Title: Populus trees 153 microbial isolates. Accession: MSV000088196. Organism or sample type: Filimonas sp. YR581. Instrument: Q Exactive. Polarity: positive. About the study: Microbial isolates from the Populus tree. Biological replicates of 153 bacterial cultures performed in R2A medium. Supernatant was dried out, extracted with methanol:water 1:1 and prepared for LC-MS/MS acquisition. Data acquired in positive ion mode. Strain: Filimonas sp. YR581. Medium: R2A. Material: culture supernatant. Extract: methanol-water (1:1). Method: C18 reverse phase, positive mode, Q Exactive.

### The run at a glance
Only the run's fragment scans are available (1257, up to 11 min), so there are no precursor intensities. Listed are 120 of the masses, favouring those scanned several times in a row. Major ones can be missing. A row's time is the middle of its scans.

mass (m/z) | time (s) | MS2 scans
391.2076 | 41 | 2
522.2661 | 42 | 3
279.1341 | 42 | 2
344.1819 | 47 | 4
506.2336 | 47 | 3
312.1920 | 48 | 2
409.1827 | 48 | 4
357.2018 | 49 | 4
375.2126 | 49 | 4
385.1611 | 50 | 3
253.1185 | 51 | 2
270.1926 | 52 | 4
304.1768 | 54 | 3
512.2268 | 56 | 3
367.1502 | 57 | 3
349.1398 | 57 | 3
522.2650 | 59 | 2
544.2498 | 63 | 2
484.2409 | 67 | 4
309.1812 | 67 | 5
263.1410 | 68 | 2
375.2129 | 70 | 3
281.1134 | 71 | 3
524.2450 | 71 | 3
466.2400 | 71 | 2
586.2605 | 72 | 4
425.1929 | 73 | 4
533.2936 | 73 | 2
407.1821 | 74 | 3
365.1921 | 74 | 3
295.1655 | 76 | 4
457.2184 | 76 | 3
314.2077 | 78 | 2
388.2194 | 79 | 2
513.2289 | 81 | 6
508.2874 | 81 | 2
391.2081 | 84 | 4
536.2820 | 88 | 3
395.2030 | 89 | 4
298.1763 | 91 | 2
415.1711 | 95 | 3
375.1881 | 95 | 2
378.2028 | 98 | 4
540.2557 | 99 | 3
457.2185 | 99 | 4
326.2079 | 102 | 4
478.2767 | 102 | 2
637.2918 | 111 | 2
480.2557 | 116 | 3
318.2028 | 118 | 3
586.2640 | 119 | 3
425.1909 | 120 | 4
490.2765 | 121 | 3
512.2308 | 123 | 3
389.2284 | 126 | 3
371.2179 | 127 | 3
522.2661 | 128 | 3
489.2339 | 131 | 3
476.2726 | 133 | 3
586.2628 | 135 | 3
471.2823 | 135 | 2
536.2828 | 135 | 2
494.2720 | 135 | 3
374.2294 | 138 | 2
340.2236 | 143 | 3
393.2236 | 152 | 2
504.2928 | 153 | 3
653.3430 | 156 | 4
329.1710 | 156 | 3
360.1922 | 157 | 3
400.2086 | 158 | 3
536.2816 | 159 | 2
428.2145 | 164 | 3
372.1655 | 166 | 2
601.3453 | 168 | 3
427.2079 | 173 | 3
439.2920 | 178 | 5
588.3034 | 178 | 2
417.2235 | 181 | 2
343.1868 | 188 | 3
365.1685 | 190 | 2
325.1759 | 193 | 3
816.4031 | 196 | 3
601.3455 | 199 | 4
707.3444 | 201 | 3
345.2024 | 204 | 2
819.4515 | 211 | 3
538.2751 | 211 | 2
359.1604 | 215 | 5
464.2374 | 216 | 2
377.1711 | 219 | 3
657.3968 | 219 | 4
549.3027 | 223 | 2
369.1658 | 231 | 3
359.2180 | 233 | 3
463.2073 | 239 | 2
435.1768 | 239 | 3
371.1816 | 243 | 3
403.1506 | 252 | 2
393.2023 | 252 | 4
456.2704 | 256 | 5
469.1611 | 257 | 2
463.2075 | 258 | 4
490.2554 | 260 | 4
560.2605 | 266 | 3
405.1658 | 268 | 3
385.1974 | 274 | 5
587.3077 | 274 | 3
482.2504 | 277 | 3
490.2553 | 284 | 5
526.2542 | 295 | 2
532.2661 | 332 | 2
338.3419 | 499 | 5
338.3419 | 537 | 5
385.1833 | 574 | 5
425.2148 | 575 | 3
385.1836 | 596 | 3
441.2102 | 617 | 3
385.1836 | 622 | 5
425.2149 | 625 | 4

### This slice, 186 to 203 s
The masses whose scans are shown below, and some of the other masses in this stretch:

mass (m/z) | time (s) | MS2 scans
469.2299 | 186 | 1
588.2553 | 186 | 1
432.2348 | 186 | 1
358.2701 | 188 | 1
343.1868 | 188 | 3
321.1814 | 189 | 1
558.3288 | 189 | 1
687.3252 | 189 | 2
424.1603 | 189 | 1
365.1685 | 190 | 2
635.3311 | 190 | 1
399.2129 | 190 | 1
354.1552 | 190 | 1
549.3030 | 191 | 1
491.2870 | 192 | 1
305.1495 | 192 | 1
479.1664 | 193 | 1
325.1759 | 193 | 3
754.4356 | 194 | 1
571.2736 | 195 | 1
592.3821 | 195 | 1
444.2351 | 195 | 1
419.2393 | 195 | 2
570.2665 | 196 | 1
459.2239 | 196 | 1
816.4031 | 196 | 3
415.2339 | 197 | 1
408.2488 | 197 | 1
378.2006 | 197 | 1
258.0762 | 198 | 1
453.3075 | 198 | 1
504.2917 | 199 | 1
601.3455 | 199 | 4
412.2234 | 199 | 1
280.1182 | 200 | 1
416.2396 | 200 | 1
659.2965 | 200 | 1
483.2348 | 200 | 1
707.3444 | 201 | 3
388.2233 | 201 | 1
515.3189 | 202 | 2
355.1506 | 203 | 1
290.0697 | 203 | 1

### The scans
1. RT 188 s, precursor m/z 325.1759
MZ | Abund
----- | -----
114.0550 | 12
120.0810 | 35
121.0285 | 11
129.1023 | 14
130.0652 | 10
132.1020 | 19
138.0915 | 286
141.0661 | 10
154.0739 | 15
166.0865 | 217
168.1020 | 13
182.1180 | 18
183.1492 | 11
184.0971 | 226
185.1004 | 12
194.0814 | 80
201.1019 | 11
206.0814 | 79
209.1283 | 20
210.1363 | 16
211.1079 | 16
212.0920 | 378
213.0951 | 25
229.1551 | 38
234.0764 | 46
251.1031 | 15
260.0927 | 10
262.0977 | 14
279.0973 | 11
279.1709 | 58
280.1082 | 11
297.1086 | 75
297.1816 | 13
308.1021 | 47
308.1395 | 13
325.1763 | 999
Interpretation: Ion formula C16H25N2O5+; adduct and structure open.
Annotated peaks: 132.1020 C6H14NO2+ (loss of C10H11NO3) | 138.0915 C8H12NO+ (loss of C8H13NO4) | 166.0865 C9H12NO2+ (loss of C7H13NO3) | 182.1180 C10H16NO2+ (loss of C6H9NO3) | 184.0971 C9H14NO3+ (loss of C7H11NO2) | 194.0814 C10H12NO3+ (loss of C6H13NO2) | 206.0814 C11H12NO3+ (loss of C5H13NO2) | 209.1283 C11H17N2O2+ (loss of C5H8O3) | 211.1079 C10H15N2O3+ (loss of C6H10O2) | 212.0920 C10H14NO4+ (loss of C6H11NO) | 229.1551 C11H21N2O3+ (loss of C5H4O2) | 279.1709 C15H23N2O3+ (loss of CH2O2) | 325.1763 C16H25N2O5+ (precursor)

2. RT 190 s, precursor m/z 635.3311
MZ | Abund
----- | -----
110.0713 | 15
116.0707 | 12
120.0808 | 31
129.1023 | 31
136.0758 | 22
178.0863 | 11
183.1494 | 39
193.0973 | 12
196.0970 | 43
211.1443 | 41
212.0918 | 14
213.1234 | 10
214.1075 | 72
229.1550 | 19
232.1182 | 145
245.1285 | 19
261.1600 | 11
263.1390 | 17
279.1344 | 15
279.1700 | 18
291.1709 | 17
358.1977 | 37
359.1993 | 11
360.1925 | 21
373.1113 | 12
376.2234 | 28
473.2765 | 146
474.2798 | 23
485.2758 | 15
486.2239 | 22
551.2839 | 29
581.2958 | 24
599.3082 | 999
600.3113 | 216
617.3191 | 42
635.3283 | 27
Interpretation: Tentative composition C31H47N4O10+.
Annotated peaks: 196.0970 C10H14NO3+ | 211.1443 C11H19N2O2+ | 214.1075 C10H16NO4+ | 232.1182 C10H18NO5+ | 473.2765 C25H37N4O5+ (loss of C6H10O5) | 599.3082 C31H43N4O8+ (loss of 2 H2O) | 617.3191 C31H45N4O9+ (loss of H2O) | 635.3283 C31H47N4O10+ (precursor)

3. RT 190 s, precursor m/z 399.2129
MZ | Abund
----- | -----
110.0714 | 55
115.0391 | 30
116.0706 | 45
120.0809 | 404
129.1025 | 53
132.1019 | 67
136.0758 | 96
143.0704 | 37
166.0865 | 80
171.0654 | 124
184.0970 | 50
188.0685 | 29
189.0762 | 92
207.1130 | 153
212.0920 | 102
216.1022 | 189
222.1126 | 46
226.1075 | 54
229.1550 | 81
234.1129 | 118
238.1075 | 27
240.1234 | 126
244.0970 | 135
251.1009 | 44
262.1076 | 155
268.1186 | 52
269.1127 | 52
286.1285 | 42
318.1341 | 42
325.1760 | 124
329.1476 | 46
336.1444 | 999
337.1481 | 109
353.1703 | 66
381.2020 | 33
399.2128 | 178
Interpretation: Tentative composition C19H31N2O7+. A better scan would help confirm this.
Annotated peaks: 116.0706 C5H10NO2+ | 132.1019 C6H14NO2+ | 166.0865 C9H12NO2+ | 171.0654 C8H11O4+ | 184.0970 C9H14NO3+ | 189.0762 C8H13O5+ | 207.1130 C11H15N2O2+ (loss of C8H16O5) | 212.0920 C10H14NO4+ (loss of C9H17NO3) | 216.1022 C13H14NO2+ | 222.1126 C12H16NO3+ (loss of C7H15NO4) | 226.1075 C11H16NO4+ (loss of C8H15NO3) | 229.1550 C11H21N2O3+ (loss of C8H10O4) | 234.1129 C13H16NO3+ (loss of C6H15NO4) | 240.1234 C12H18NO4+ (loss of C7H13NO3) | 268.1186 C13H18NO5+ (loss of C6H13NO2) | 269.1127 C12H17N2O5+ (loss of C7H14O2) | 286.1285 C13H20NO6+ (loss of C6H11NO) | 318.1341 C17H20NO5+ | 325.1760 C16H25N2O5+ (loss of C3H6O2) | 336.1444 C17H22NO6+ | 353.1703 C17H25N2O6+ (loss of C2H6O) | 399.2128 C19H31N2O7+ (precursor)

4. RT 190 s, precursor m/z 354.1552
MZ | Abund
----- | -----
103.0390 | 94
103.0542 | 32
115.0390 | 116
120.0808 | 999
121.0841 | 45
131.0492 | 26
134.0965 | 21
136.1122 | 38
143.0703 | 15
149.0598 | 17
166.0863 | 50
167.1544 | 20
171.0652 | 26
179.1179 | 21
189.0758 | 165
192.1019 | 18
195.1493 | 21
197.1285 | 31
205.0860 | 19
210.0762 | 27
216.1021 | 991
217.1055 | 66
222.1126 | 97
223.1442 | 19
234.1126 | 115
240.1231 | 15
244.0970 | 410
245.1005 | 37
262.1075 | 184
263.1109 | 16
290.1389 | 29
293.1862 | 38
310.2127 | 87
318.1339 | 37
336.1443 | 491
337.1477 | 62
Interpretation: Likely formula C17H23NO7 ([M+H]+, ion C17H24NO7+). Likely class: Carboxylic acids and derivatives.
Annotated peaks: 103.0390 C4H7O3+ | 115.0390 C5H7O3+ | 166.0863 C9H12NO2+ (loss of C8H12O5) | 189.0758 C8H13O5+ (loss of C9H11NO2) | 216.1021 C13H14NO2+ (loss of C4H10O5) | 222.1126 C12H16NO3+ (loss of C5H8O4) | 234.1126 C13H16NO3+ (loss of C4H8O4) | 244.0970 C14H14NO3+ | 262.1075 C14H16NO4+ (loss of C3H8O3) | 336.1443 C17H22NO6+ (loss of H2O)

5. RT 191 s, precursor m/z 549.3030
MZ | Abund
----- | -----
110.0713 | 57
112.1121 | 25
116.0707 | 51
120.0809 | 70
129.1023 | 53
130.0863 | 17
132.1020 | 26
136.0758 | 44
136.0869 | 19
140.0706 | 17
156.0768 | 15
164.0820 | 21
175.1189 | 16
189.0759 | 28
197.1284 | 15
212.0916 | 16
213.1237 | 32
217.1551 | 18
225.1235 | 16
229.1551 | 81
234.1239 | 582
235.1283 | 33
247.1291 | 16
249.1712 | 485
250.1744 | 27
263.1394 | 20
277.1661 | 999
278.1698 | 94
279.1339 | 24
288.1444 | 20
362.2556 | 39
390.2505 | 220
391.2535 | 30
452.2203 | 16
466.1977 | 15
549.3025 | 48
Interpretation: Tentative composition C26H41N6O7+. A better scan would help confirm this.
Annotated peaks: 110.0713 C5H8N3+ | 116.0707 C5H10NO2+ | 229.1551 C11H21N2O3+ | 234.1239 C12H16N3O2+ | 249.1712 C13H21N4O+ | 277.1661 C14H21N4O2+ | 549.3025 C26H41N6O7+ (precursor)

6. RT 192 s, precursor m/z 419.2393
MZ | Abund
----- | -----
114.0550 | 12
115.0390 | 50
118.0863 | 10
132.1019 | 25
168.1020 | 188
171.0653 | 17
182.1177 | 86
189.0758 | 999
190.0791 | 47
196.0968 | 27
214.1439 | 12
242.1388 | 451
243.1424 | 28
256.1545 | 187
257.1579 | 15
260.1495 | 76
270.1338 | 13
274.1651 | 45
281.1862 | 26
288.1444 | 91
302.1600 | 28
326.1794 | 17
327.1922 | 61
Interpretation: Tentative composition C19H35N2O8+.
Annotated peaks: 115.0390 C5H7O3+ | 168.1020 C9H14NO2+ | 182.1177 C10H16NO2+ | 189.0758 C8H13O5+ | 242.1388 C12H20NO4+ (loss of C7H15NO4) | 256.1545 C13H22NO4+ (loss of C6H13NO4) | 260.1495 C12H22NO5+ (loss of C7H13NO3) | 274.1651 C13H24NO5+ (loss of C6H11NO3) | 288.1444 C13H22NO6+ (loss of C6H13NO2) | 327.1922 C16H27N2O5+ (loss of C3H8O3)

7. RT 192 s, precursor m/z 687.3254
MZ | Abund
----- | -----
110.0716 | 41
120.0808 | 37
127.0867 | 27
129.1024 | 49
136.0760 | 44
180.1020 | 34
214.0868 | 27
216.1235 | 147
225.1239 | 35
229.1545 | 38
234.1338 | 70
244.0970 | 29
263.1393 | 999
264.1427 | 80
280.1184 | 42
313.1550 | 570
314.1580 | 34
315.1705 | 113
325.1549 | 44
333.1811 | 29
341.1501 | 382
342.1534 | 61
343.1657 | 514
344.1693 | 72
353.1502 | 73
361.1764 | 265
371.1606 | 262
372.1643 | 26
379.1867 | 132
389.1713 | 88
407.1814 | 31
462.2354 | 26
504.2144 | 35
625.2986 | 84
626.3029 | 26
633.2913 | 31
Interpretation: Likely formula C34H46N4O11 ([M+H]+, ion C34H47N4O11+). Likely class: Carboxylic acids and derivatives.
Annotated peaks: 110.0716 C5H8N3+ | 216.1235 C10H18NO4+ | 234.1338 C10H20NO5+ | 263.1393 C14H19N2O3+ | 280.1184 C14H18NO5+ | 313.1550 C18H21N2O3+ | 315.1705 C18H23N2O3+ | 325.1549 C19H21N2O3+ | 341.1501 C19H21N2O4+ | 343.1657 C19H23N2O4+ | 353.1502 C20H21N2O4+ | 361.1764 C19H25N2O5+ | 371.1606 C20H23N2O5+ | 379.1867 C19H27N2O6+ | 389.1713 C20H25N2O6+

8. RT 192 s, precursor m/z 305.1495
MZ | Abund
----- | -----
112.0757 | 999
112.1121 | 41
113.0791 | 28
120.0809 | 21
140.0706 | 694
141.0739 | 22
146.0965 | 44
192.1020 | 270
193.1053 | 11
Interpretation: Likely formula C16H20N2O4 ([M+H]+, ion C16H21N2O4+). Likely class: Carboxylic acids and derivatives.
Structure candidates for C16H20N2O4 [M+H]+, most likely first: CC(=O)N1CCCC1C(=O)NC(Cc1ccccc1)C(=O)O 28% | CC(=O)NC(Cc1ccccc1)C(=O)N1CCCC1C(=O)O 6% | not listed 66%
Annotated peaks: 112.0757 C6H10NO+ (loss of C10H11NO3) | 112.1121 C7H14N+ (loss of C9H7NO4) | 140.0706 C7H10NO2+ (loss of C9H11NO2) | 146.0965 C10H12N+ (loss of C6H9NO4) | 192.1020 C11H14NO2+ (loss of C5H7NO2)

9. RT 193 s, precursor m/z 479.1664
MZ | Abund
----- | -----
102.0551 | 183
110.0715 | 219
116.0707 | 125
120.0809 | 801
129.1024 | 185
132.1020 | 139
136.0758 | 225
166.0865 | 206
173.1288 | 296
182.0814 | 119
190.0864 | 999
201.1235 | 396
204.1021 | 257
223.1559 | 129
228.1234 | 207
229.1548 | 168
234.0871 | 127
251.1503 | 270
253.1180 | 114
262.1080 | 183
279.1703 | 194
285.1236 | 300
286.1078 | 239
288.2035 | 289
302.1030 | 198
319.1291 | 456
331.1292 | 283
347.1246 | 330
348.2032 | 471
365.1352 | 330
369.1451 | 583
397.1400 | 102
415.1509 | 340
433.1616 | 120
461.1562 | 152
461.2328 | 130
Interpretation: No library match. No confident formula. Mass differences fit H2O to 461.1562, CH2O2 to 433.1616, CH2O2 + H2O to 415.1509, C5H8O4 to 347.1246. Low-mass fragments fit 173.1288 C8H17N2O2+, 132.1020 C6H14NO2+, 116.0707 C5H10NO2+, 110.0715 C5H8N3+, 102.0551 C4H8NO2+.

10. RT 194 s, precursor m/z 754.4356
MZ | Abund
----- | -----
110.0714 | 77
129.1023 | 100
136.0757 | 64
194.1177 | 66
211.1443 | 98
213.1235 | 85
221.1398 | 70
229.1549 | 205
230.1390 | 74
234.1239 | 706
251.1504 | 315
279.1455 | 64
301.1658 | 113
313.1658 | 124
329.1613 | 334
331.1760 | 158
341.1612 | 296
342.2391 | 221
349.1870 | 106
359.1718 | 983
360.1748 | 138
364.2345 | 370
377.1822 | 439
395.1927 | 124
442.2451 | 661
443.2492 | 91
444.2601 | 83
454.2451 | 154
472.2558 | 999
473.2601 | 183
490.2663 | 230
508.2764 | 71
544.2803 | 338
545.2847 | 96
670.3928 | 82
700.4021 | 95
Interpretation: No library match. No confident formula. Low-mass fragments fit 110.0714 C5H8N3+.

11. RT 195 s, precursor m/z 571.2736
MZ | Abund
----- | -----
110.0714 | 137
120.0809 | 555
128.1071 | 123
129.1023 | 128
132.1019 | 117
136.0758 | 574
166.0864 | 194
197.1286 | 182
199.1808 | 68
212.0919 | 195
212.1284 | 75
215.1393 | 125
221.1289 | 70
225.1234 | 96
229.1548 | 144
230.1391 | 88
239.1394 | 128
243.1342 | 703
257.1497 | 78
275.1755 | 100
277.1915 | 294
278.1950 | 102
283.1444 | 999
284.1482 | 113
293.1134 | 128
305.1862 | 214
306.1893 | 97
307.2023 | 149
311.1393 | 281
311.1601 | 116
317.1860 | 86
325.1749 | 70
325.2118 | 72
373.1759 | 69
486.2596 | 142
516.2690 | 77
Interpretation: Tentative composition C29H39N4O8+. A better scan would help confirm this.
Annotated peaks: 110.0714 C5H8N3+ | 128.1071 C7H14NO+ | 132.1019 C6H14NO2+ | 166.0864 C9H12NO2+ | 197.1286 C10H17N2O2+ | 199.1808 C11H23N2O+ | 212.0919 C10H14NO4+ | 212.1284 C11H18NO3+ | 215.1393 C10H19N2O3+ | 221.1289 C12H17N2O2+ | 225.1234 C11H17N2O3+ | 229.1548 C11H21N2O3+ | 230.1391 C11H20NO4+ | 239.1394 C12H19N2O3+ | 243.1342 C11H19N2O4+ | 257.1497 C12H21N2O4+ | 275.1755 C16H23N2O2+ | 277.1915 C16H25N2O2+ | 283.1444 C17H19N2O2+ | 293.1134 C14H17N2O5+ | 305.1862 C17H25N2O3+ | 307.2023 C17H27N2O3+ | 311.1393 C18H19N2O3+ | 311.1601 C15H23N2O5+ | 317.1860 C18H25N2O3+ | 325.1749 C16H25N2O5+ | 325.2118 C17H29N2O4+ | 373.1759 C20H25N2O5+ (loss of C9H14N2O3) | 486.2596 C26H36N3O6+ (loss of C3H3NO2) | 516.2690 C27H38N3O7+ (loss of C2HNO)

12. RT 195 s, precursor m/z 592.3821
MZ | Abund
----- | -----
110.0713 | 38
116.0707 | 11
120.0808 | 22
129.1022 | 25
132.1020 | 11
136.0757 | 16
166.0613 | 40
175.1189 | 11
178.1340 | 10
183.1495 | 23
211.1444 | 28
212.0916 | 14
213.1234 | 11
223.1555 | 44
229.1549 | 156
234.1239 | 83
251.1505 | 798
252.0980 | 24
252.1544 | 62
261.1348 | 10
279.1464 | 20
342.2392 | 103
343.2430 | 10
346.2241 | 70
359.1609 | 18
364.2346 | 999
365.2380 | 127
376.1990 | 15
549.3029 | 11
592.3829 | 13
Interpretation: [M+H]+ of C29H49N7O6; a weak lead is CCC(C)C(NC(=O)C1CCCN1C(=O)C(Cc1cnc[nH]1)NC(=O)C(CC(C)C)NC(=O)C(N)CC(C)C)C(=O)O or something close to it. Likely class: Polypeptides.
Annotated peaks: 223.1555 C11H19N4O+ | 229.1549 C11H21N2O3+ | 234.1239 C12H16N3O2+ | 251.1505 C12H19N4O2+ | 364.2346 C18H30N5O3+ | 592.3829 C29H50N7O6+ (precursor)

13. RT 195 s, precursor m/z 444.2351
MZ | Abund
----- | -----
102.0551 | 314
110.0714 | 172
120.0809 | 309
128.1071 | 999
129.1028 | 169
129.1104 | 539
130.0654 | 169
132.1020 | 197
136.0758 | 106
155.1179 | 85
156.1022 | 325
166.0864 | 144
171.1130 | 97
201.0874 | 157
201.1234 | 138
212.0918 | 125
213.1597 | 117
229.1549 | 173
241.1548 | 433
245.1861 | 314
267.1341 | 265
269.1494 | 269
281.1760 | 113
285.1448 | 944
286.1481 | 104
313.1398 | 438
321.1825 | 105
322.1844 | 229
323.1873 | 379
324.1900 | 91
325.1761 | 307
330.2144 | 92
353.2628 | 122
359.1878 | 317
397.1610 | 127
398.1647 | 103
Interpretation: Likely formula C20H33N3O8 ([M+H]+, ion C20H34N3O8+). A better scan would help confirm this.
Annotated peaks: 102.0551 C4H8NO2+ | 110.0714 C5H8N3+ | 128.1071 C7H14NO+ | 130.0654 C9H8N+ | 132.1020 C6H14NO2+ | 155.1179 C8H15N2O+ | 156.1022 C8H14NO2+ | 166.0864 C9H12NO2+ | 171.1130 C8H15N2O2+ | 201.0874 C8H13N2O4+ | 201.1234 C9H17N2O3+ | 212.0918 C10H14NO4+ | 213.1597 C11H21N2O2+ | 229.1549 C11H21N2O3+ | 241.1548 C12H21N2O3+ | 245.1861 C12H25N2O3+ (loss of C8H9NO5) | 267.1341 C13H19N2O4+ (loss of C7H15NO4) | 269.1494 C13H21N2O4+ (loss of C7H13NO4) | 281.1760 C16H25O4+ (loss of C4H9N3O4) | 285.1448 C13H21N2O5+ (loss of C7H13NO3) | 313.1398 C14H21N2O6+ (loss of C6H13NO2) | 321.1825 C17H25N2O4+ (loss of C3H9NO4) | 325.1761 C16H25N2O5+ (loss of C4H9NO3)

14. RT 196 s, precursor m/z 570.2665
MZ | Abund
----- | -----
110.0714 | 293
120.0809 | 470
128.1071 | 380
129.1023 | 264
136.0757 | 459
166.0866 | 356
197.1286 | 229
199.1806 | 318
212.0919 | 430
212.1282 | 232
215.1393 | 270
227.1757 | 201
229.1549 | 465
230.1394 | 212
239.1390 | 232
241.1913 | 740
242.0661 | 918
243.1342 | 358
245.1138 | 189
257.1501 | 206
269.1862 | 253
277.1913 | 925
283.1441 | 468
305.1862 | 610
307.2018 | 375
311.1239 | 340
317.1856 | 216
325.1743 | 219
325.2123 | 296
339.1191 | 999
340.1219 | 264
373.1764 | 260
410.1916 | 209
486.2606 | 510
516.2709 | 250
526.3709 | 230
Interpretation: Tentative composition C26H40N3O11+.
Annotated peaks: 110.0714 C5H8N3+ | 128.1071 C7H14NO+ | 166.0866 C9H12NO2+ | 197.1286 C10H17N2O2+ | 199.1806 C11H23N2O+ | 212.0919 C10H14NO4+ | 212.1282 C11H18NO3+ | 215.1393 C10H19N2O3+ | 227.1757 C12H23N2O2+ | 229.1549 C11H21N2O3+ | 230.1394 C11H20NO4+ | 239.1390 C12H19N2O3+ | 241.1913 C13H25N2O2+ | 242.0661 C10H12NO6+ | 243.1342 C11H19N2O4+ | 245.1138 C10H17N2O5+ | 257.1501 C12H21N2O4+ | 269.1862 C14H25N2O3+ | 277.1913 C16H25N2O2+ | 283.1441 C17H19N2O2+ | 305.1862 C17H25N2O3+ | 307.2018 C17H27N2O3+ | 311.1239 C14H19N2O6+ | 317.1856 C18H25N2O3+ | 325.2123 C17H29N2O4+ | 339.1191 C15H19N2O7+ | 373.1764 C20H25N2O5+ (loss of C6H15NO6) | 410.1916 C19H28N3O7+ (loss of C7H12O4)

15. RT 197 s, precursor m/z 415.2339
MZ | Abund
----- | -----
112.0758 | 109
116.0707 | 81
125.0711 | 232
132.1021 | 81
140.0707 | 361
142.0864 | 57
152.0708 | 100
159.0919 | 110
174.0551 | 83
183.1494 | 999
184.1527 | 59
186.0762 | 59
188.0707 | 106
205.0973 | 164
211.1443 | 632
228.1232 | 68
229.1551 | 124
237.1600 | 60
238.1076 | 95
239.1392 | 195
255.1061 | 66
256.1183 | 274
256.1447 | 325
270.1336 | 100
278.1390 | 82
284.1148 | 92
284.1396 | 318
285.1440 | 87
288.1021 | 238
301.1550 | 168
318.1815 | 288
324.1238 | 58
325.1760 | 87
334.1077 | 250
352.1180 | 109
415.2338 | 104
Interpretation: [M+H]+ of C22H30N4O4; a weak lead is CC(C)CC(NC(=O)C1CCCN1)C(=O)NC(Cc1c[nH]c2ccccc12)C(=O)O or something close to it.
Annotated peaks: 112.0758 C6H10NO+ | 116.0707 C5H10NO2+ | 125.0711 C6H9N2O+ | 132.1021 C6H14NO2+ | 140.0707 C7H10NO2+ | 142.0864 C7H12NO2+ | 152.0708 C8H10NO2+ | 159.0919 C10H11N2+ | 174.0551 C10H8NO2+ | 183.1494 C10H19N2O+ | 186.0762 C8H12NO4+ | 188.0707 C11H10NO2+ | 205.0973 C11H13N2O2+ | 211.1443 C11H19N2O2+ | 228.1232 C11H18NO4+ (loss of C11H13N3) | 229.1551 C11H21N2O3+ (loss of C11H10N2O) | 237.1600 C13H21N2O2+ (loss of C9H10N2O2) | 238.1076 C12H16NO4+ (loss of C10H15N3) | 239.1392 C12H19N2O3+ (loss of C10H12N2O) | 256.1447 C15H18N3O+ (loss of C7H13NO3) | 278.1390 C15H20NO4+ (loss of C7H11N3) | 284.1396 C16H18N3O2+ (loss of C6H13NO2) | 301.1550 C17H21N2O3+ (loss of C5H10N2O) | 318.1815 C17H24N3O3+ (loss of C5H7NO) | 415.2338 C22H31N4O4+ (precursor)

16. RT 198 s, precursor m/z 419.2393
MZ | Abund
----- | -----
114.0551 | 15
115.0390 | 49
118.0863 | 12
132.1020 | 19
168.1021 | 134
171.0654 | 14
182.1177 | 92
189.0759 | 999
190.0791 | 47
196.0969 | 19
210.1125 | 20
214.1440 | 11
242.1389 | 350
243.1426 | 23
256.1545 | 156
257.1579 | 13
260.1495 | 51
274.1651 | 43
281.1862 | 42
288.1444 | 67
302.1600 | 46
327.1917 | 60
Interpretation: Tentative composition C19H35N2O8+.
Annotated peaks: 115.0390 C5H7O3+ | 168.1021 C9H14NO2+ | 182.1177 C10H16NO2+ | 189.0759 C8H13O5+ | 242.1389 C12H20NO4+ (loss of C7H15NO4) | 256.1545 C13H22NO4+ (loss of C6H13NO4) | 260.1495 C12H22NO5+ (loss of C7H13NO3) | 274.1651 C13H24NO5+ (loss of C6H11NO3) | 281.1862 C15H25N2O3+ (loss of C4H10O5) | 288.1444 C13H22NO6+ (loss of C6H13NO2) | 302.1600 C14H24NO6+ (loss of C5H11NO2) | 327.1917 C16H27N2O5+ (loss of C3H8O3)

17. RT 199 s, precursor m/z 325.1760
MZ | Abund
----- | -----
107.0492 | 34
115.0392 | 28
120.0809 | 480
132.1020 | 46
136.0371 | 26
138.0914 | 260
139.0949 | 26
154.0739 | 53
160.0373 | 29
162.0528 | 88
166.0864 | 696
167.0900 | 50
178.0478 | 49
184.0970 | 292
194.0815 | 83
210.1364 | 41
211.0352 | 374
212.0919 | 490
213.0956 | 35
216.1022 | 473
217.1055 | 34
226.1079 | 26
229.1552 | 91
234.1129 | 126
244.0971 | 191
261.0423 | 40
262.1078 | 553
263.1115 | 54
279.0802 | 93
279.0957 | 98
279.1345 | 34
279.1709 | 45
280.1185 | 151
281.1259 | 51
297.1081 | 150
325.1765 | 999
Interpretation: Tentative composition C16H25N2O5+.
Annotated peaks: 107.0492 C7H7O+ | 115.0392 C5H7O3+ | 132.1020 C6H14NO2+ (loss of C10H11NO3) | 138.0914 C8H12NO+ (loss of C8H13NO4) | 166.0864 C9H12NO2+ (loss of C7H13NO3) | 184.0970 C9H14NO3+ (loss of C7H11NO2) | 194.0815 C10H12NO3+ (loss of C6H13NO2) | 211.0352 C8H7N2O5+ (loss of C8H18) | 212.0919 C10H14NO4+ (loss of C6H11NO) | 216.1022 C13H14NO2+ | 229.1552 C11H21N2O3+ (loss of C5H4O2) | 234.1129 C13H16NO3+ (loss of C3H9NO2) | 244.0971 C14H14NO3+ | 262.1078 C14H16NO4+ | 279.1345 C14H19N2O4+ (loss of C2H6O) | 279.1709 C15H23N2O3+ (loss of CH2O2) | 280.1185 C14H18NO5+ (loss of C2H7N) | 325.1765 C16H25N2O5+ (precursor)

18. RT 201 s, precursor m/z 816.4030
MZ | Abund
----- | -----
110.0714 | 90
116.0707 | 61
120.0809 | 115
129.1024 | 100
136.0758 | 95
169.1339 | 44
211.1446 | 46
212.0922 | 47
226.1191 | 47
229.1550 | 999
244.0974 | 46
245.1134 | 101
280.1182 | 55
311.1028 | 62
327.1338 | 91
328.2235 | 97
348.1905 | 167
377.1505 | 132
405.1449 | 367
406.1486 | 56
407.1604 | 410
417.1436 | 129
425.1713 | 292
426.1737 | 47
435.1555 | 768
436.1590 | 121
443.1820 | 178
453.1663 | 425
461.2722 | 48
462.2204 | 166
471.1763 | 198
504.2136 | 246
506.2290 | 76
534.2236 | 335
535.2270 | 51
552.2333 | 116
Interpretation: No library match. No confident formula. Low-mass fragments fit 116.0707 C5H10NO2+, 110.0714 C5H8N3+.

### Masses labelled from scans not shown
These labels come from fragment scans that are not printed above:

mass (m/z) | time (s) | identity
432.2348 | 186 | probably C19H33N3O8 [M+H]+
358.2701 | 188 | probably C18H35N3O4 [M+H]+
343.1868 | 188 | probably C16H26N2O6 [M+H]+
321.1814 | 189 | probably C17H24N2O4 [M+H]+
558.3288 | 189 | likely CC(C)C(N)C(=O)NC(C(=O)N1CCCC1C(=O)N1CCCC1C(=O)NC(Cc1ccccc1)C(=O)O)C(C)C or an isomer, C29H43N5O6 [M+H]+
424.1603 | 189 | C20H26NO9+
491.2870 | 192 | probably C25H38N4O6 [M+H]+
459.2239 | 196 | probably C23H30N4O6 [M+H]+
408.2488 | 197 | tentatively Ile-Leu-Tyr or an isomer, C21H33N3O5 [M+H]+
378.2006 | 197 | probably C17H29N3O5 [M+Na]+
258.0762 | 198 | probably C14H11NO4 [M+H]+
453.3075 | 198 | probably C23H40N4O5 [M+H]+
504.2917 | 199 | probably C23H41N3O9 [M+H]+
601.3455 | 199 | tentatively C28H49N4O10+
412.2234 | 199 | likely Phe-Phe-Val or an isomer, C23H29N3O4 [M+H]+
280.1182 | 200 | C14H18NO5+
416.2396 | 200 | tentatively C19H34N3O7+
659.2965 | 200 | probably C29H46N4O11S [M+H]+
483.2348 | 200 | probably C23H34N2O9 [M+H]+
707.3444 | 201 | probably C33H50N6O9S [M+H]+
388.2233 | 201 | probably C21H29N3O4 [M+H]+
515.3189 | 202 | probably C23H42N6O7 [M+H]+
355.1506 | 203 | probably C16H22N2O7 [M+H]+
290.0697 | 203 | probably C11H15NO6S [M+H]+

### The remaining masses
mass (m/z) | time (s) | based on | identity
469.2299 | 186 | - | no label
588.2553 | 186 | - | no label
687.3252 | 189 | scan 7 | probably C34H46N4O11 [M+H]+
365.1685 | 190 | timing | probably [M+Na]+ of the molecule that gives 343.1868 (C16H26N2O6)
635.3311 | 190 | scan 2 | tentatively C31H47N4O10+
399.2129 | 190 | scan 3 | tentatively C19H31N2O7+
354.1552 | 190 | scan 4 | probably C17H23NO7 [M+H]+
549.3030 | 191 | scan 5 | tentatively C26H41N6O7+
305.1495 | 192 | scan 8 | probably C16H20N2O4 [M+H]+
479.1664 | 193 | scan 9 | no label
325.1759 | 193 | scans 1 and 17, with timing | probably [M+H-H2O]+ of the molecule that gives 343.1868 (C16H26N2O6)
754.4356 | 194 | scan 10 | no label
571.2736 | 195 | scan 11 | tentatively C29H39N4O8+
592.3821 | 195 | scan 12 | tentatively CCC(C)C(NC(=O)C1CCCN1C(=O)C(Cc1cnc[nH]1)NC(=O)C(CC(C)C)NC(=O)C(N)CC(C)C)C(=O)O or an isomer, C29H49N7O6 [M+H]+
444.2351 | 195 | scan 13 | probably C20H33N3O8 [M+H]+
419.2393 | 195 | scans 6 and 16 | tentatively C19H35N2O8+
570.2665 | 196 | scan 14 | tentatively C26H40N3O11+
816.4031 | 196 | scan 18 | no label
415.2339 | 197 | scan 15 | tentatively CC(C)CC(NC(=O)C1CCCN1)C(=O)NC(Cc1c[nH]c2ccccc12)C(=O)O or an isomer, C22H30N4O4 [M+H]+

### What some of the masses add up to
- At 188 s, 3 masses probably come from one molecule, C16H26N2O6: 343.1868 [M+H]+, 365.1685 [M+Na]+ and 325.1759 [M+H-H2O]+.